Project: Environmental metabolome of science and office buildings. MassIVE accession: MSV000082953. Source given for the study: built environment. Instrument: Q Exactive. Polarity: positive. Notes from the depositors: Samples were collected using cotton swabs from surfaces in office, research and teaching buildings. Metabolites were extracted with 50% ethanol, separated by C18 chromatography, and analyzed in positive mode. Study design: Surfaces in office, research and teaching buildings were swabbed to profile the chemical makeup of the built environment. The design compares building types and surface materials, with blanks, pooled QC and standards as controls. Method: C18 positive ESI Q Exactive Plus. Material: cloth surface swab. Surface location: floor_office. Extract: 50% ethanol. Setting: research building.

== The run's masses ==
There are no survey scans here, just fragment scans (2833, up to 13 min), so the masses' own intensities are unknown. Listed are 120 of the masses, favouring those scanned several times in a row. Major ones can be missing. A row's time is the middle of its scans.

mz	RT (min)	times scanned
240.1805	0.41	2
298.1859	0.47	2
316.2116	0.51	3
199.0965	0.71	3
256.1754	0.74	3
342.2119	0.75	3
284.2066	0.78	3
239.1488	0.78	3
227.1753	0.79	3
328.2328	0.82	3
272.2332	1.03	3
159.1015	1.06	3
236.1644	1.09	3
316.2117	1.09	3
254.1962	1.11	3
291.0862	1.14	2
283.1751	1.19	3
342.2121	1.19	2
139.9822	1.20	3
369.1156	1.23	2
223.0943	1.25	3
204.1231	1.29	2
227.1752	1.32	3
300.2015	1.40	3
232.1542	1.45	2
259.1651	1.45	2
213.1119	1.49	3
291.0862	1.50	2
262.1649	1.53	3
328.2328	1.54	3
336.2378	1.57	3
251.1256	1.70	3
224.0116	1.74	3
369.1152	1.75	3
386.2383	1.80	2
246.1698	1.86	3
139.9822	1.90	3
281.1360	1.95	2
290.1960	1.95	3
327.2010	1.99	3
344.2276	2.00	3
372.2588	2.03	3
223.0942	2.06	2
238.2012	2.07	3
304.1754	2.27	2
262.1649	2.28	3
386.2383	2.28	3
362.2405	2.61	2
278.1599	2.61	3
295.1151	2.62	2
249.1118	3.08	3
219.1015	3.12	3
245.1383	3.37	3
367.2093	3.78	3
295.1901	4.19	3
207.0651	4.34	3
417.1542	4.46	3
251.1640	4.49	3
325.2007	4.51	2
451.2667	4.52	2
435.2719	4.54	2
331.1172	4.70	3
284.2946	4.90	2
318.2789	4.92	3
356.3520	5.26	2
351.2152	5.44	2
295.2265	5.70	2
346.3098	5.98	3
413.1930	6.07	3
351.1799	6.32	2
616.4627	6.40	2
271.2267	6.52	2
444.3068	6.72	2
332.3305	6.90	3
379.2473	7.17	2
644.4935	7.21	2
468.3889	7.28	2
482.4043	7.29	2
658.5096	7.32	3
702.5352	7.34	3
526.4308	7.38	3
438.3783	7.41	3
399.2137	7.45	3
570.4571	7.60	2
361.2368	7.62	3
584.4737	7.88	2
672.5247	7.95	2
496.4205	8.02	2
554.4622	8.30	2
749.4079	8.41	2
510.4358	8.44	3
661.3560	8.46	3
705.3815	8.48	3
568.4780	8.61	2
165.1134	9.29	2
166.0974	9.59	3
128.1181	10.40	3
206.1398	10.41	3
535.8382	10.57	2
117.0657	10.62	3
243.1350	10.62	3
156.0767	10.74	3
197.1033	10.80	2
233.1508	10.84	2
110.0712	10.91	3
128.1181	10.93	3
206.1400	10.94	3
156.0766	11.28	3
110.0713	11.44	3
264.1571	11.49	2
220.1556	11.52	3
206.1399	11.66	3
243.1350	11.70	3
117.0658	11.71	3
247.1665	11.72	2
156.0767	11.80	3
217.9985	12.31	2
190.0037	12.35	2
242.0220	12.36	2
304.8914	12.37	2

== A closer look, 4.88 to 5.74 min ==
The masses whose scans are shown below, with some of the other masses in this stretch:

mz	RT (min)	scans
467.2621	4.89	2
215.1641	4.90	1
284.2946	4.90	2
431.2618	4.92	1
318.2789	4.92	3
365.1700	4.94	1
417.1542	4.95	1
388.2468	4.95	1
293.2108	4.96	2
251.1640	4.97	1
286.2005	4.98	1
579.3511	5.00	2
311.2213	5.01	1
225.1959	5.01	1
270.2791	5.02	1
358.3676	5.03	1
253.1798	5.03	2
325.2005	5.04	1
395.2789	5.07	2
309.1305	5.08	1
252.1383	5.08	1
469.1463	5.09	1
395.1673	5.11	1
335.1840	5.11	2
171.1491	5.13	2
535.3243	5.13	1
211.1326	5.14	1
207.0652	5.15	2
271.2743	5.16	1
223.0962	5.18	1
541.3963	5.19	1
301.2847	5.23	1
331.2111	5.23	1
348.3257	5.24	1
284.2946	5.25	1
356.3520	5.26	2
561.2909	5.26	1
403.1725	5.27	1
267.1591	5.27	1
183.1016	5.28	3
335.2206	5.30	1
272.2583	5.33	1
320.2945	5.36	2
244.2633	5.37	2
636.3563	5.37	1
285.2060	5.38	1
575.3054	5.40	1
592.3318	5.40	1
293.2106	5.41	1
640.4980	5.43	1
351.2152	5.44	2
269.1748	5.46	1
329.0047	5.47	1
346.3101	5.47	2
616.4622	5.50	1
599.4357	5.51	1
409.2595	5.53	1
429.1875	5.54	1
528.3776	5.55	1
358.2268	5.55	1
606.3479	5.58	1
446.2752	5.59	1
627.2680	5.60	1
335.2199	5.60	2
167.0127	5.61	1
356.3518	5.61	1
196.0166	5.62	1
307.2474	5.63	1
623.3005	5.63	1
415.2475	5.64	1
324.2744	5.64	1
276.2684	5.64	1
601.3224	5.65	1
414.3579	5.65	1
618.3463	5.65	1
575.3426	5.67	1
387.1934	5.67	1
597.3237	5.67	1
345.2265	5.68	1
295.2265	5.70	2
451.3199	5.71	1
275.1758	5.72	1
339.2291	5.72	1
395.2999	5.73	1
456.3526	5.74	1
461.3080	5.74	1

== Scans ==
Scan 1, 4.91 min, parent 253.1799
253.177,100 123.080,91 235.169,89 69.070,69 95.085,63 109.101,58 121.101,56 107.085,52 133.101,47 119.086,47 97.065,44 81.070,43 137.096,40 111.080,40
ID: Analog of b-Caryophyllene oxide (C=C1CCC2OC2(C)CCC2C1CC2(C)C); mass difference +31.9898, +O2. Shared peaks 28, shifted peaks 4. Formula C15H24O3, [M+H]+. Treat the relationship as a lead only.
Assigned peaks: m/z 253.177 precursor; m/z 235.169 C15H23O2+ (loss of H2O); m/z 137.096 C9H13O+; m/z 133.101 C10H13+; m/z 123.080 C8H11O+; m/z 121.101 C9H13+; m/z 119.086 C9H11+; m/z 111.080 C7H11O+; m/z 109.101 C8H13+; m/z 107.085 C8H11+; m/z 97.065 C6H9O+; m/z 95.085 C7H11+; m/z 81.070 C6H9+; m/z 69.070 C5H9+

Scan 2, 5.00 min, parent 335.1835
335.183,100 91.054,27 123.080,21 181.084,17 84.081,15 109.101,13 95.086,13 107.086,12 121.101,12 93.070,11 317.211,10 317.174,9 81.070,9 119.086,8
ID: Losses from the precursor: H2O to 317.174. Fragments with one fitting formula: 123.080 C8H11O+, 121.101 C9H13+, 119.086 C9H11+, 109.101 C8H13+, 107.086 C8H11+, 95.086 C7H11+, 93.070 C7H9+, 91.054 C7H7+, 84.081 C5H10N+, 81.070 C6H9+. Possible markers: 91.054 (benzyl or tropylium), 84.081 (lysine or pipecolate immonium).

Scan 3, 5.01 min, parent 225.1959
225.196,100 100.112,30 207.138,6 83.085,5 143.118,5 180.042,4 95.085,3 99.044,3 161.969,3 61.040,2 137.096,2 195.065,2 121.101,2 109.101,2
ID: [M+H]+ of C13H24N2O; best candidate, uncertain: Dicyclohexylurea, O=C(NC1CCCCC1)NC1CCCCC1.
Possible structures for C13H24N2O [M+H]+ (probability): Dicyclohexylurea, O=C(NC1CCCCC1)NC1CCCCC1, p=68%; not listed, p=32%
Assigned peaks: m/z 225.196 precursor; m/z 143.118 C7H15N2O+ (loss of C6H10); m/z 137.096 C9H13O+ (loss of C4H12N2); m/z 121.101 C9H13+; m/z 109.101 C8H13+; m/z 100.112 C6H14N+; m/z 95.085 C7H11+; m/z 83.085 C6H11+

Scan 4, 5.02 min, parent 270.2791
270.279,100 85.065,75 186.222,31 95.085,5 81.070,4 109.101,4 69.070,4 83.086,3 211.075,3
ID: Tentative composition C17H36NO+.
Assigned peaks: m/z 270.279 precursor; m/z 186.222 C12H28N+ (loss of C5H8O); m/z 109.101 C8H13+; m/z 95.085 C7H11+; m/z 85.065 C5H9O+; m/z 83.086 C6H11+; m/z 81.070 C6H9+; m/z 69.070 C5H9+

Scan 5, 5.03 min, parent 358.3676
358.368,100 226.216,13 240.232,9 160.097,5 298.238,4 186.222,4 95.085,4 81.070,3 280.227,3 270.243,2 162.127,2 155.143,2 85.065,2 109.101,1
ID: Tentative composition C22H48NO2+. This scan alone may not settle the call.

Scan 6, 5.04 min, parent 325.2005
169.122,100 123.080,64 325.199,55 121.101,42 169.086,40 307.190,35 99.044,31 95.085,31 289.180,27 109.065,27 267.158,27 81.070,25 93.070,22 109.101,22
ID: Composition C18H29O5+; not identified further.
Assigned peaks: m/z 325.199 precursor; m/z 307.190 C18H27O4+ (loss of H2O); m/z 289.180 C18H25O3+ (loss of 2 H2O); m/z 267.158 C15H23O4+ (loss of C3H6O); m/z 169.122 C10H17O2+; m/z 169.086 C9H13O3+; m/z 123.080 C8H11O+; m/z 121.101 C9H13+; m/z 109.101 C8H13+; m/z 109.065 C7H9O+; m/z 99.044 C5H7O2+; m/z 95.085 C7H11+; m/z 93.070 C7H9+; m/z 81.070 C6H9+

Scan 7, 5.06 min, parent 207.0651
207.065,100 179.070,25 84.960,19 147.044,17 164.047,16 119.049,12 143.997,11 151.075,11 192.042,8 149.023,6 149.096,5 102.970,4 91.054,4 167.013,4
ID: Ion C11H11O4+, likely [M+H]+ of C11H10O4; structure open.
Assigned peaks: m/z 207.065 precursor; m/z 192.042 C10H8O4+•; m/z 179.070 C10H11O3+ (loss of CO); m/z 164.047 C9H8O3+•; m/z 151.075 C9H11O2+ (loss of C2O2); m/z 149.023 C8H5O3+ (loss of C3H6O); m/z 147.044 C9H7O2+ (loss of C2H4O2); m/z 119.049 C8H7O+ (loss of C3H4O3); m/z 91.054 C7H7+

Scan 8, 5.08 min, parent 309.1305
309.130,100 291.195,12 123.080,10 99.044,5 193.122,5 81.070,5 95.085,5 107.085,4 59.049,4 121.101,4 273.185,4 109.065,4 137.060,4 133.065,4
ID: Tentative composition C14H22NaO6+.
Assigned peaks: m/z 309.130 precursor; m/z 193.122 C12H17O2+; m/z 137.060 C8H9O2+; m/z 133.065 C9H9O+; m/z 123.080 C8H11O+; m/z 121.101 C9H13+; m/z 109.065 C7H9O+; m/z 107.085 C8H11+; m/z 99.044 C5H7O2+; m/z 95.085 C7H11+; m/z 81.070 C6H9+; m/z 59.049 C3H7O+

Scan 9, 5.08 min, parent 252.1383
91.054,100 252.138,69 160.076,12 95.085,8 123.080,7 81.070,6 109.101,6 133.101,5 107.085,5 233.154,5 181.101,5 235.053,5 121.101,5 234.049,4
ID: Formula candidates: C17H18NO+, score 0.72. If right, neutral C17H17NO, [M+H]+. Assuming C17H18NO+: fragment formulas: 181.101 C14H13+, 160.076 C10H10NO+, 133.101 C10H13+, 123.080 C8H11O+, 121.101 C9H13+, 109.101 C8H13+, 107.085 C8H11+, 95.085 C7H11+, 91.054 C7H7+, 81.070 C6H9+.

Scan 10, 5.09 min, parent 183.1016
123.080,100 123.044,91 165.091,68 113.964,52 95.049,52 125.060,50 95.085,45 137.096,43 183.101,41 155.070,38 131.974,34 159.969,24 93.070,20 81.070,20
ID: Composition C10H15O3+; not identified further.
Assigned peaks: m/z 183.101 precursor; m/z 165.091 C10H13O2+ (loss of H2O); m/z 155.070 C8H11O3+ (loss of C2H4); m/z 137.096 C9H13O+ (loss of CH2O2); m/z 125.060 C7H9O2+ (loss of C3H6O); m/z 123.080 C8H11O+ (loss of C2H4O2); m/z 123.044 C7H7O2+ (loss of C3H8O); m/z 95.085 C7H11+ (loss of C3H4O3); m/z 95.049 C6H7O+ (loss of C4H8O2); m/z 93.070 C7H9+ (loss of C3H6O3); m/z 81.070 C6H9+

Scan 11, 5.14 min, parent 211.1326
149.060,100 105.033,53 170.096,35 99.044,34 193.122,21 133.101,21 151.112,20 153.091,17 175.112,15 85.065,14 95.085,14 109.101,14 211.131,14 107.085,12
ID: Ion C12H19O3+, likely [M+H]+ of C12H18O3; structure open.
Assigned peaks: m/z 211.131 precursor; m/z 193.122 C12H17O2+ (loss of H2O); m/z 175.112 C12H15O+ (loss of 2 H2O); m/z 153.091 C9H13O2+ (loss of C3H6O); m/z 151.112 C10H15O+ (loss of C2H4O2); m/z 149.060 C9H9O2+; m/z 133.101 C10H13+ (loss of C2H6O3); m/z 109.101 C8H13+; m/z 107.085 C8H11+; m/z 105.033 C7H5O+; m/z 99.044 C5H7O2+; m/z 95.085 C7H11+; m/z 85.065 C5H9O+

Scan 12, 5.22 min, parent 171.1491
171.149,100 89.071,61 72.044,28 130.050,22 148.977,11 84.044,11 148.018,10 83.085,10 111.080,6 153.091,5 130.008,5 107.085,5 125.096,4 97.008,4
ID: Ion C9H19N2O+, likely [M+H]+ of C9H18N2O; structure open.
Possible structures for C9H18N2O [M+H]+ (probability): 3-Cyclohexyl-1,1-dimethylurea, CN(C)C(=O)NC1CCCCC1, p=14%; not listed, p=86%
Assigned peaks: m/z 171.149 precursor; m/z 125.096 C8H13O+ (loss of CH6N2); m/z 111.080 C7H11O+ (loss of C2H8N2); m/z 107.085 C8H11+; m/z 89.071 C3H9N2O+ (loss of C6H10); m/z 84.044 C4H6NO+ (loss of C5H13N); m/z 83.085 C6H11+ (loss of C3H8N2O); m/z 72.044 C3H6NO+ (loss of C6H13N)

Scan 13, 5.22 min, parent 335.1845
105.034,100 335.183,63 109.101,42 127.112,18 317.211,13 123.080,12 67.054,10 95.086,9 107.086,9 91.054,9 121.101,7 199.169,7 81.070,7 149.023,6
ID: Tentative composition C19H27O5+.
Assigned peaks: m/z 335.183 precursor; m/z 199.169 C12H23O2+; m/z 149.023 C8H5O3+; m/z 127.112 C8H15O+; m/z 123.080 C8H11O+; m/z 121.101 C9H13+; m/z 109.101 C8H13+; m/z 107.086 C8H11+; m/z 105.034 C7H5O+; m/z 95.086 C7H11+; m/z 91.054 C7H7+; m/z 81.070 C6H9+; m/z 67.054 C5H7+

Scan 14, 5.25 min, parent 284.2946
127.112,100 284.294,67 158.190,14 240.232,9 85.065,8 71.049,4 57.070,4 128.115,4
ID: Composition C18H38NO+; not identified further.
Assigned peaks: m/z 284.294 precursor; m/z 240.232 C15H30NO+ (loss of C3H8); m/z 158.190 C10H24N+; m/z 127.112 C8H15O+; m/z 85.065 C5H9O+; m/z 71.049 C4H7O+; m/z 57.070 C4H9+

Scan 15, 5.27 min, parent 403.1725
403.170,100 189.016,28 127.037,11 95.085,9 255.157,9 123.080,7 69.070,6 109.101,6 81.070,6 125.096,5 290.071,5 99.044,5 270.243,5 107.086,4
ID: Tentative composition C20H28NaO7+.
Assigned peaks: m/z 403.170 precursor; m/z 255.157 C12H24NaO4+; m/z 189.016 C8H6NaO4+; m/z 127.037 C4H8NaO3+; m/z 125.096 C8H13O+; m/z 123.080 C8H11O+; m/z 109.101 C8H13+; m/z 107.086 C8H11+; m/z 99.044 C5H7O2+; m/z 95.085 C7H11+; m/z 81.070 C6H9+; m/z 69.070 C5H9+

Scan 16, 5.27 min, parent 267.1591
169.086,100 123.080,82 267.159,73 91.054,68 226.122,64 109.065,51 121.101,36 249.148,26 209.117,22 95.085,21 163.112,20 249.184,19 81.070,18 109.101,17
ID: Composition C15H23O4+; not identified further.
Assigned peaks: m/z 267.159 precursor; m/z 249.148 C15H21O3+ (loss of H2O); m/z 209.117 C12H17O3+ (loss of C3H6O); m/z 169.086 C9H13O3+ (loss of C6H10O); m/z 163.112 C11H15O+; m/z 123.080 C8H11O+; m/z 121.101 C9H13+; m/z 109.101 C8H13+; m/z 109.065 C7H9O+; m/z 95.085 C7H11+; m/z 91.054 C7H7+; m/z 81.070 C6H9+

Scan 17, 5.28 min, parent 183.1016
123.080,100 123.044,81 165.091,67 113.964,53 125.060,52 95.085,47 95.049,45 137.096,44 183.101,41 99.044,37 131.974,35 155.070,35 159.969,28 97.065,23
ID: Composition C10H15O3+; not identified further.
Assigned peaks: m/z 183.101 precursor; m/z 165.091 C10H13O2+ (loss of H2O); m/z 155.070 C8H11O3+ (loss of C2H4); m/z 137.096 C9H13O+ (loss of CH2O2); m/z 125.060 C7H9O2+ (loss of C3H6O); m/z 123.080 C8H11O+ (loss of C2H4O2); m/z 123.044 C7H7O2+ (loss of C3H8O); m/z 99.044 C5H7O2+ (loss of C5H8O); m/z 97.065 C6H9O+ (loss of C4H6O2); m/z 95.085 C7H11+ (loss of C3H4O3); m/z 95.049 C6H7O+ (loss of C4H8O2)

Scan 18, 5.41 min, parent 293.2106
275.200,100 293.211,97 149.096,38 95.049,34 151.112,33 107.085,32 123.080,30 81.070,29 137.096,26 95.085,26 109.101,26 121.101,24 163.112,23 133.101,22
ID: Composition C18H29O3+; not identified further.
Assigned peaks: m/z 293.211 precursor; m/z 275.200 C18H27O2+ (loss of H2O); m/z 163.112 C11H15O+; m/z 151.112 C10H15O+; m/z 149.096 C10H13O+; m/z 137.096 C9H13O+; m/z 133.101 C10H13+; m/z 123.080 C8H11O+; m/z 121.101 C9H13+; m/z 109.101 C8H13+; m/z 107.085 C8H11+; m/z 95.085 C7H11+; m/z 95.049 C6H7O+; m/z 81.070 C6H9+

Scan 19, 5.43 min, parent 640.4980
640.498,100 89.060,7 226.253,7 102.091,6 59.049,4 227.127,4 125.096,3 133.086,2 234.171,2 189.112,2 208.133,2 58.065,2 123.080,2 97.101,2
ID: Formula candidates: C33H70NO10+, score 0.25. Fragments with one fitting formula: 133.086 C6H13O3+, 125.096 C8H13O+, 123.080 C8H11O+, 102.091 C5H12NO+, 97.101 C7H13+, 89.060 C4H9O2+, 59.049 C3H7O+, 58.065 C3H8N+. Possible markers: 133.086 (polyethylene glycol unit), 89.060 (polyethylene glycol unit).

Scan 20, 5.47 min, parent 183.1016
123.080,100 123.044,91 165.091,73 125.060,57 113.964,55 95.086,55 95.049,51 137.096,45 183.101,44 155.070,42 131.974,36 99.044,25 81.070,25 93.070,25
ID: Composition C10H15O3+; not identified further.
Assigned peaks: m/z 183.101 precursor; m/z 165.091 C10H13O2+ (loss of H2O); m/z 155.070 C8H11O3+ (loss of C2H4); m/z 137.096 C9H13O+ (loss of CH2O2); m/z 125.060 C7H9O2+ (loss of C3H6O); m/z 123.080 C8H11O+ (loss of C2H4O2); m/z 123.044 C7H7O2+ (loss of C3H8O); m/z 99.044 C5H7O2+ (loss of C5H8O); m/z 95.086 C7H11+ (loss of C3H4O3); m/z 95.049 C6H7O+ (loss of C4H8O2); m/z 93.070 C7H9+ (loss of C3H6O3); m/z 81.070 C6H9+

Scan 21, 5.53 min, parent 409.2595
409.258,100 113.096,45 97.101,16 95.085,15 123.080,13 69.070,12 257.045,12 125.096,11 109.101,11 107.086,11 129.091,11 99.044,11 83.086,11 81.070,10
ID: Formula candidates: C23H37O6+, score 0.74. Assuming C23H37O6+: fragments: 129.091 C7H13O2+, 125.096 C8H13O+, 123.080 C8H11O+, 113.096 C7H13O+, 109.101 C8H13+, 107.086 C8H11+, 99.044 C5H7O2+, 97.101 C7H13+, 95.085 C7H11+, 83.086 C6H11+, 81.070 C6H9+, 69.070 C5H9+.

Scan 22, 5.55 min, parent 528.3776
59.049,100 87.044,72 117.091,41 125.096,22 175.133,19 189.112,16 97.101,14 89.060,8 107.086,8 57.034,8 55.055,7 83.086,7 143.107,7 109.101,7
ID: Fragments with one fitting formula: 143.107 C8H15O2+, 125.096 C8H13O+, 117.091 C6H13O2+, 109.101 C8H13+, 107.086 C8H11+, 97.101 C7H13+, 89.060 C4H9O2+, 87.044 C4H7O2+, 83.086 C6H11+, 59.049 C3H7O+, 57.034 C3H5O+, 55.055 C4H7+.

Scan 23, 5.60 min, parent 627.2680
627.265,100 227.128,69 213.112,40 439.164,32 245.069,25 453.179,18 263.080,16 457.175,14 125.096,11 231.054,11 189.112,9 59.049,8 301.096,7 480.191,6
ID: Fragments with one fitting formula: 125.096 C8H13O+, 59.049 C3H7O+.

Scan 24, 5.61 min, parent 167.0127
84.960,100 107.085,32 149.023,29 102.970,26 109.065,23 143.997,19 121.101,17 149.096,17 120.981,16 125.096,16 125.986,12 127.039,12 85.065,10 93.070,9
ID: Probably not a sample metabolite as such: calcium adduct ion, CaC5H7N2O2+. This scan alone may not settle the call.

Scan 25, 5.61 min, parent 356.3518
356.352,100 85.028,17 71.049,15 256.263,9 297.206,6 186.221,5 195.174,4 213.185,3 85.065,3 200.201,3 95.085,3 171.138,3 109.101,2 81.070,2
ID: Tentative composition C22H46NO2+. This scan alone may not settle the call.
Assigned peaks: m/z 356.352 precursor; m/z 256.263 C16H34NO+; m/z 213.185 C13H25O2+; m/z 200.201 C12H26NO+; m/z 195.174 C13H23O+; m/z 186.221 C12H28N+; m/z 171.138 C10H19O2+; m/z 109.101 C8H13+; m/z 95.085 C7H11+; m/z 85.065 C5H9O+; m/z 85.028 C4H5O2+; m/z 81.070 C6H9+; m/z 71.049 C4H7O+

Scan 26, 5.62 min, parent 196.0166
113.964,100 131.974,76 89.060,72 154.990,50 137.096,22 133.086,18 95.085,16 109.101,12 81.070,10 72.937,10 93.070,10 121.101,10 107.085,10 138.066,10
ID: Probably not a sample metabolite as such: iron adduct ion, FeC6H10N3O+.

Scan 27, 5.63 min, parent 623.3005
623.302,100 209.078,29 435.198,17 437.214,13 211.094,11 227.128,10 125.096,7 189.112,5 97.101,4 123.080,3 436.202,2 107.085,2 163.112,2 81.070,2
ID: Tentative composition C30H48NaO12+.
Assigned peaks: m/z 623.302 precursor; m/z 437.214 C21H34NaO8+; m/z 435.198 C21H32NaO8+; m/z 227.128 C12H19O4+; m/z 211.094 C9H16NaO4+; m/z 209.078 C9H14NaO4+; m/z 189.112 C9H17O4+; m/z 163.112 C11H15O+; m/z 125.096 C8H13O+; m/z 123.080 C8H11O+; m/z 107.085 C8H11+; m/z 97.101 C7H13+; m/z 81.070 C6H9+

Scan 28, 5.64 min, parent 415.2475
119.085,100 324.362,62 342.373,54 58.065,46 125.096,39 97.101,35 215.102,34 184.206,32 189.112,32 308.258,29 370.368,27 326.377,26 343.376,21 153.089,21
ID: Tentative composition C25H35O5+.

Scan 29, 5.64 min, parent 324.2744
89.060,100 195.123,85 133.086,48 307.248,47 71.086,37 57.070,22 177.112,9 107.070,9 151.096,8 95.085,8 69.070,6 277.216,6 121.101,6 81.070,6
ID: [M+NH4]+ of C16H34O5; best candidate, uncertain: CCCCCCCCOCCOCCOCCOCCO. Class: Organooxygen compounds.
Possible structures for C16H34O5 [M+NH4]+ (probability): CCCCCCCCOCCOCCOCCOCCO, p=65%; not listed, p=35%
Assigned peaks: m/z 307.248 C16H35O5+ (loss of NH3); m/z 195.123 C8H19O5+; m/z 177.112 C8H17O4+; m/z 151.096 C6H15O4+; m/z 133.086 C6H13O3+; m/z 121.101 C9H13+; m/z 107.070 C4H11O3+; m/z 95.085 C7H11+; m/z 89.060 C4H9O2+; m/z 81.070 C6H9+; m/z 71.086 C5H11+; m/z 69.070 C5H9+; m/z 57.070 C4H9+

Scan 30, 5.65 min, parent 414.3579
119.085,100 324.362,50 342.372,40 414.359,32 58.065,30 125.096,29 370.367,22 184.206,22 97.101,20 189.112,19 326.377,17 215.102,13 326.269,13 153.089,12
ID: Tentative composition C24H48NO4+.
Assigned peaks: m/z 414.359 precursor; m/z 370.367 C23H48NO2+ (loss of CO2); m/z 342.372 C22H48NO+ (loss of C2O3); m/z 326.377 C22H48N+ (loss of C2O4); m/z 326.269 C19H36NO3+ (loss of C5H12O); m/z 324.362 C22H46N+ (loss of C2H2O4); m/z 189.112 C9H17O4+; m/z 184.206 C12H26N+; m/z 125.096 C8H13O+; m/z 119.085 C9H11+; m/z 97.101 C7H13+; m/z 58.065 C3H8N+

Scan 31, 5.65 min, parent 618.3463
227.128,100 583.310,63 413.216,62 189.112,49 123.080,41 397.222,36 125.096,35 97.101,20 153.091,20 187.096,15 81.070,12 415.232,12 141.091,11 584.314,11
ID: Tentative composition C30H52NO12+. Another ion of the same compound would help confirm this.
Assigned peaks: m/z 583.310 C30H47O11+ (loss of H2O + NH3); m/z 415.232 C21H35O8+; m/z 413.216 C21H33O8+; m/z 397.222 C21H33O7+; m/z 227.128 C12H19O4+; m/z 189.112 C9H17O4+; m/z 187.096 C9H15O4+; m/z 153.091 C9H13O2+; m/z 141.091 C8H13O2+; m/z 125.096 C8H13O+; m/z 123.080 C8H11O+; m/z 97.101 C7H13+; m/z 81.070 C6H9+

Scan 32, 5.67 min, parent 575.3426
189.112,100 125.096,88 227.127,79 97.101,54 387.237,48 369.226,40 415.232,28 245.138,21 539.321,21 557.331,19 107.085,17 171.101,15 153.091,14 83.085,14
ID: Tentative composition C29H51O11+.
Assigned peaks: m/z 557.331 C29H49O10+ (loss of H2O); m/z 539.321 C29H47O9+ (loss of 2 H2O); m/z 415.232 C21H35O8+; m/z 387.237 C20H35O7+; m/z 369.226 C20H33O6+; m/z 245.138 C12H21O5+; m/z 227.127 C12H19O4+; m/z 189.112 C9H17O4+; m/z 171.101 C9H15O3+; m/z 153.091 C9H13O2+; m/z 125.096 C8H13O+; m/z 107.085 C8H11+; m/z 97.101 C7H13+; m/z 83.085 C6H11+

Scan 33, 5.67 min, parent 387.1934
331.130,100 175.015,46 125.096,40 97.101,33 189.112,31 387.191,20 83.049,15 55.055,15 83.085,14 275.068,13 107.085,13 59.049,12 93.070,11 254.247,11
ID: Formula candidates: C19H32O6P+, score 0.14. Losses from the precursor: C4H8 to 331.130. Fragments with one fitting formula: 125.096 C8H13O+, 107.085 C8H11+, 97.101 C7H13+, 93.070 C7H9+, 83.085 C6H11+, 83.049 C5H7O+, 59.049 C3H7O+, 55.055 C4H7+.

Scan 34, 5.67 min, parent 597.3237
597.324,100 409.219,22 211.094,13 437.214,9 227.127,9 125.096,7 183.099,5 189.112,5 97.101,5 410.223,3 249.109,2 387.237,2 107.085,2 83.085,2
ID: Tentative composition C29H50NaO11+.
Assigned peaks: m/z 597.324 precursor; m/z 437.214 C21H34NaO8+; m/z 409.219 C20H34NaO7+; m/z 387.237 C20H35O7+; m/z 249.109 C12H18NaO4+; m/z 227.127 C12H19O4+; m/z 211.094 C9H16NaO4+; m/z 189.112 C9H17O4+; m/z 183.099 C8H16NaO3+; m/z 125.096 C8H13O+; m/z 107.085 C8H11+; m/z 97.101 C7H13+; m/z 83.085 C6H11+

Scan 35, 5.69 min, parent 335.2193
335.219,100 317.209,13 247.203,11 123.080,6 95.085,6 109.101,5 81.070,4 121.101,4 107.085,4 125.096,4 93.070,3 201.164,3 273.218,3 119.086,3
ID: Ion C18H32NaO4+, likely [M+Na]+ of C18H32O4; structure open.
Assigned peaks: m/z 335.219 precursor; m/z 317.209 C18H30NaO3+ (loss of H2O); m/z 273.218 C17H30NaO+ (loss of CH2O3); m/z 247.203 C15H28NaO+ (loss of C3H4O3); m/z 201.164 C15H21+; m/z 125.096 C8H13O+; m/z 123.080 C8H11O+; m/z 121.101 C9H13+; m/z 119.086 C9H11+; m/z 109.101 C8H13+; m/z 107.085 C8H11+; m/z 95.085 C7H11+; m/z 93.070 C7H9+; m/z 81.070 C6H9+

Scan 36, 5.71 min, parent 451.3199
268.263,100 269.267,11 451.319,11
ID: Ion C22H47N2O5S+, likely [M+H]+ of C22H46N2O5S; structure open.
Possible structures for C22H46N2O5S [M+H]+ (probability): CCCCCCCCCCCCCC(=O)NCCC[N+](C)(C)CC(O)CS(=O)(=O)[O-], p=49%; not listed, p=51%
Assigned peaks: m/z 451.319 precursor; m/z 268.263 C17H34NO+

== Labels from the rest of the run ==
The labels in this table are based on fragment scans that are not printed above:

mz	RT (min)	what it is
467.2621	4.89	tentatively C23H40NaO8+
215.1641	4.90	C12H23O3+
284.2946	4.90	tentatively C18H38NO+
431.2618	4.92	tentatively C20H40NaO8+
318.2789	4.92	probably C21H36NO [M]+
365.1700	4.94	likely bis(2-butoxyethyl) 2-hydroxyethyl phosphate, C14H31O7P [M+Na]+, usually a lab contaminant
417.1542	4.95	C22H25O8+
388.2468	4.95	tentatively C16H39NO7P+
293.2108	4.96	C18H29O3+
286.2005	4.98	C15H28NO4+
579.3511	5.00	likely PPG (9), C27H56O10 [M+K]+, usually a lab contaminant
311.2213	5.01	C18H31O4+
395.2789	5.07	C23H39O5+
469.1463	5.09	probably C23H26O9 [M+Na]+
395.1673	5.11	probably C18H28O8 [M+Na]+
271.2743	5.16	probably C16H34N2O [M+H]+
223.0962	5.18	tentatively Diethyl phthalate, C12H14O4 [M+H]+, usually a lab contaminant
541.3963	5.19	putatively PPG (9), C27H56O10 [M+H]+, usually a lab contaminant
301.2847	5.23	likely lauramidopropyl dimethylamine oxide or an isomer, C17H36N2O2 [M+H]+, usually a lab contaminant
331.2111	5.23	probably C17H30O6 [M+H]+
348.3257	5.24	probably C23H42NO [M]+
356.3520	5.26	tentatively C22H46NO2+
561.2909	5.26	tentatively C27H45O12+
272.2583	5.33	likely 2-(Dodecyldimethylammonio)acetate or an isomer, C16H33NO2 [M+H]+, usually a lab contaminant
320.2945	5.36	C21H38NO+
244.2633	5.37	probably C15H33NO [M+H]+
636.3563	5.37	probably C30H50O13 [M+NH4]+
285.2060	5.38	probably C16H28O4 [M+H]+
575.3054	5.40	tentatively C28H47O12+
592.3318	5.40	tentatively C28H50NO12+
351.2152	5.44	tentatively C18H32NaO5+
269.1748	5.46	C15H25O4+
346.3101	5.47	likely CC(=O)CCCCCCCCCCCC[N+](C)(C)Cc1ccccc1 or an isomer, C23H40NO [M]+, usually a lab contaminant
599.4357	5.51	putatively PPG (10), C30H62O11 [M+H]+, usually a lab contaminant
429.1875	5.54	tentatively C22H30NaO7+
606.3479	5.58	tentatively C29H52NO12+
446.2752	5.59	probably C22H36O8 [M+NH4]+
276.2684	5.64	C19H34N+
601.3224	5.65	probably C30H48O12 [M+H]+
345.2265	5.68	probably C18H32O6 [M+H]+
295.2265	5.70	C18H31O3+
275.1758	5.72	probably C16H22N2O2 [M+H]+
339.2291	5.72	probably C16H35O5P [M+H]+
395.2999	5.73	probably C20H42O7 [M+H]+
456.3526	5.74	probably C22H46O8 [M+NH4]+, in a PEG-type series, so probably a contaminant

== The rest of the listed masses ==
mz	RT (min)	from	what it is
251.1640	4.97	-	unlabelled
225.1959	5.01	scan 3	tentatively Dicyclohexylurea, C13H24N2O [M+H]+, usually a lab contaminant
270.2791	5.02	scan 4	tentatively C17H36NO+
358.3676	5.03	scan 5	tentatively C22H48NO2+
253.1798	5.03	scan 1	probably C15H24O3 [M+H]+
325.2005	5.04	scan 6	C18H29O5+
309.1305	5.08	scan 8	tentatively C14H22NaO6+
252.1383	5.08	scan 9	unlabelled
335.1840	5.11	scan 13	tentatively C19H27O5+
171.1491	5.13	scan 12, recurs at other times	probably C9H18N2O [M+H]+ (perhaps background, or a peak's tail)
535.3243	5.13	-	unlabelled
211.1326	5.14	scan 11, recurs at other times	probably C12H18O3 [M+H]+ (perhaps background, or a peak's tail)
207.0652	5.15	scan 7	probably C11H10O4 [M+H]+
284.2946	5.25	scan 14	C18H38NO+
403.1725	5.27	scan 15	tentatively C20H28NaO7+
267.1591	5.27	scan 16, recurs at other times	C15H23O4+ (perhaps background, or a peak's tail)
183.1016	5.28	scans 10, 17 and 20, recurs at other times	C10H15O3+ (perhaps background, or a peak's tail)
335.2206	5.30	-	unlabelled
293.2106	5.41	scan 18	C18H29O3+
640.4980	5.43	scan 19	unlabelled
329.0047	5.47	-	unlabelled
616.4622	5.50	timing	probably [M+NH4]+ of the molecule that gives 599.4357 (putatively PPG (10)), usually a lab contaminant
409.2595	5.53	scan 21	unlabelled
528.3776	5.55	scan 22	unlabelled
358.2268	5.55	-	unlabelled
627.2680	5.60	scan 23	unlabelled
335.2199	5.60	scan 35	probably C18H32O4 [M+Na]+
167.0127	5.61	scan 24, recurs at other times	probably a calcium adduct ion (perhaps background, or a peak's tail)
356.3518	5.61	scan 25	tentatively C22H46NO2+
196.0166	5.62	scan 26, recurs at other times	probably an iron adduct ion (perhaps background, or a peak's tail)
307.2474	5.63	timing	probably [M+H]+ of the molecule that gives 324.2744 (tentatively CCCCCCCCOCCOCCOCCOCCO), usually a lab contaminant
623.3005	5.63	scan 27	tentatively C30H48NaO12+
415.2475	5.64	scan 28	tentatively C25H35O5+
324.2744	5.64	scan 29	tentatively CCCCCCCCOCCOCCOCCOCCO, C16H34O5 [M+NH4]+, usually a lab contaminant
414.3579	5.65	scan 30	tentatively C24H48NO4+
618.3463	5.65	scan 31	tentatively C30H52NO12+
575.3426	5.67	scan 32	tentatively C29H51O11+
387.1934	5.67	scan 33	unlabelled
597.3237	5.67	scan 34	tentatively C29H50NaO11+
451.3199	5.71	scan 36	probably C22H46N2O5S [M+H]+
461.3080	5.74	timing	probably [M+Na]+ of the molecule that gives 456.3526 (C22H46O8), in a PEG-type series, so probably a contaminant

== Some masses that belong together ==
- At 5.51 min, 2 masses probably come from one molecule, putatively PPG (10) (C30H62O11), usually a lab contaminant: 599.4357 [M+H]+ and 616.4622 [M+NH4]+.
- At 5.64 min, 2 masses probably come from one molecule, tentatively CCCCCCCCOCCOCCOCCOCCO (C16H34O5), usually a lab contaminant: 324.2744 [M+NH4]+ and 307.2474 [M+H]+.
- At 5.74 min, 2 masses probably come from one molecule, C22H46O8, in a PEG-type series, so probably a contaminant: 456.3526 [M+NH4]+ and 461.3080 [M+Na]+.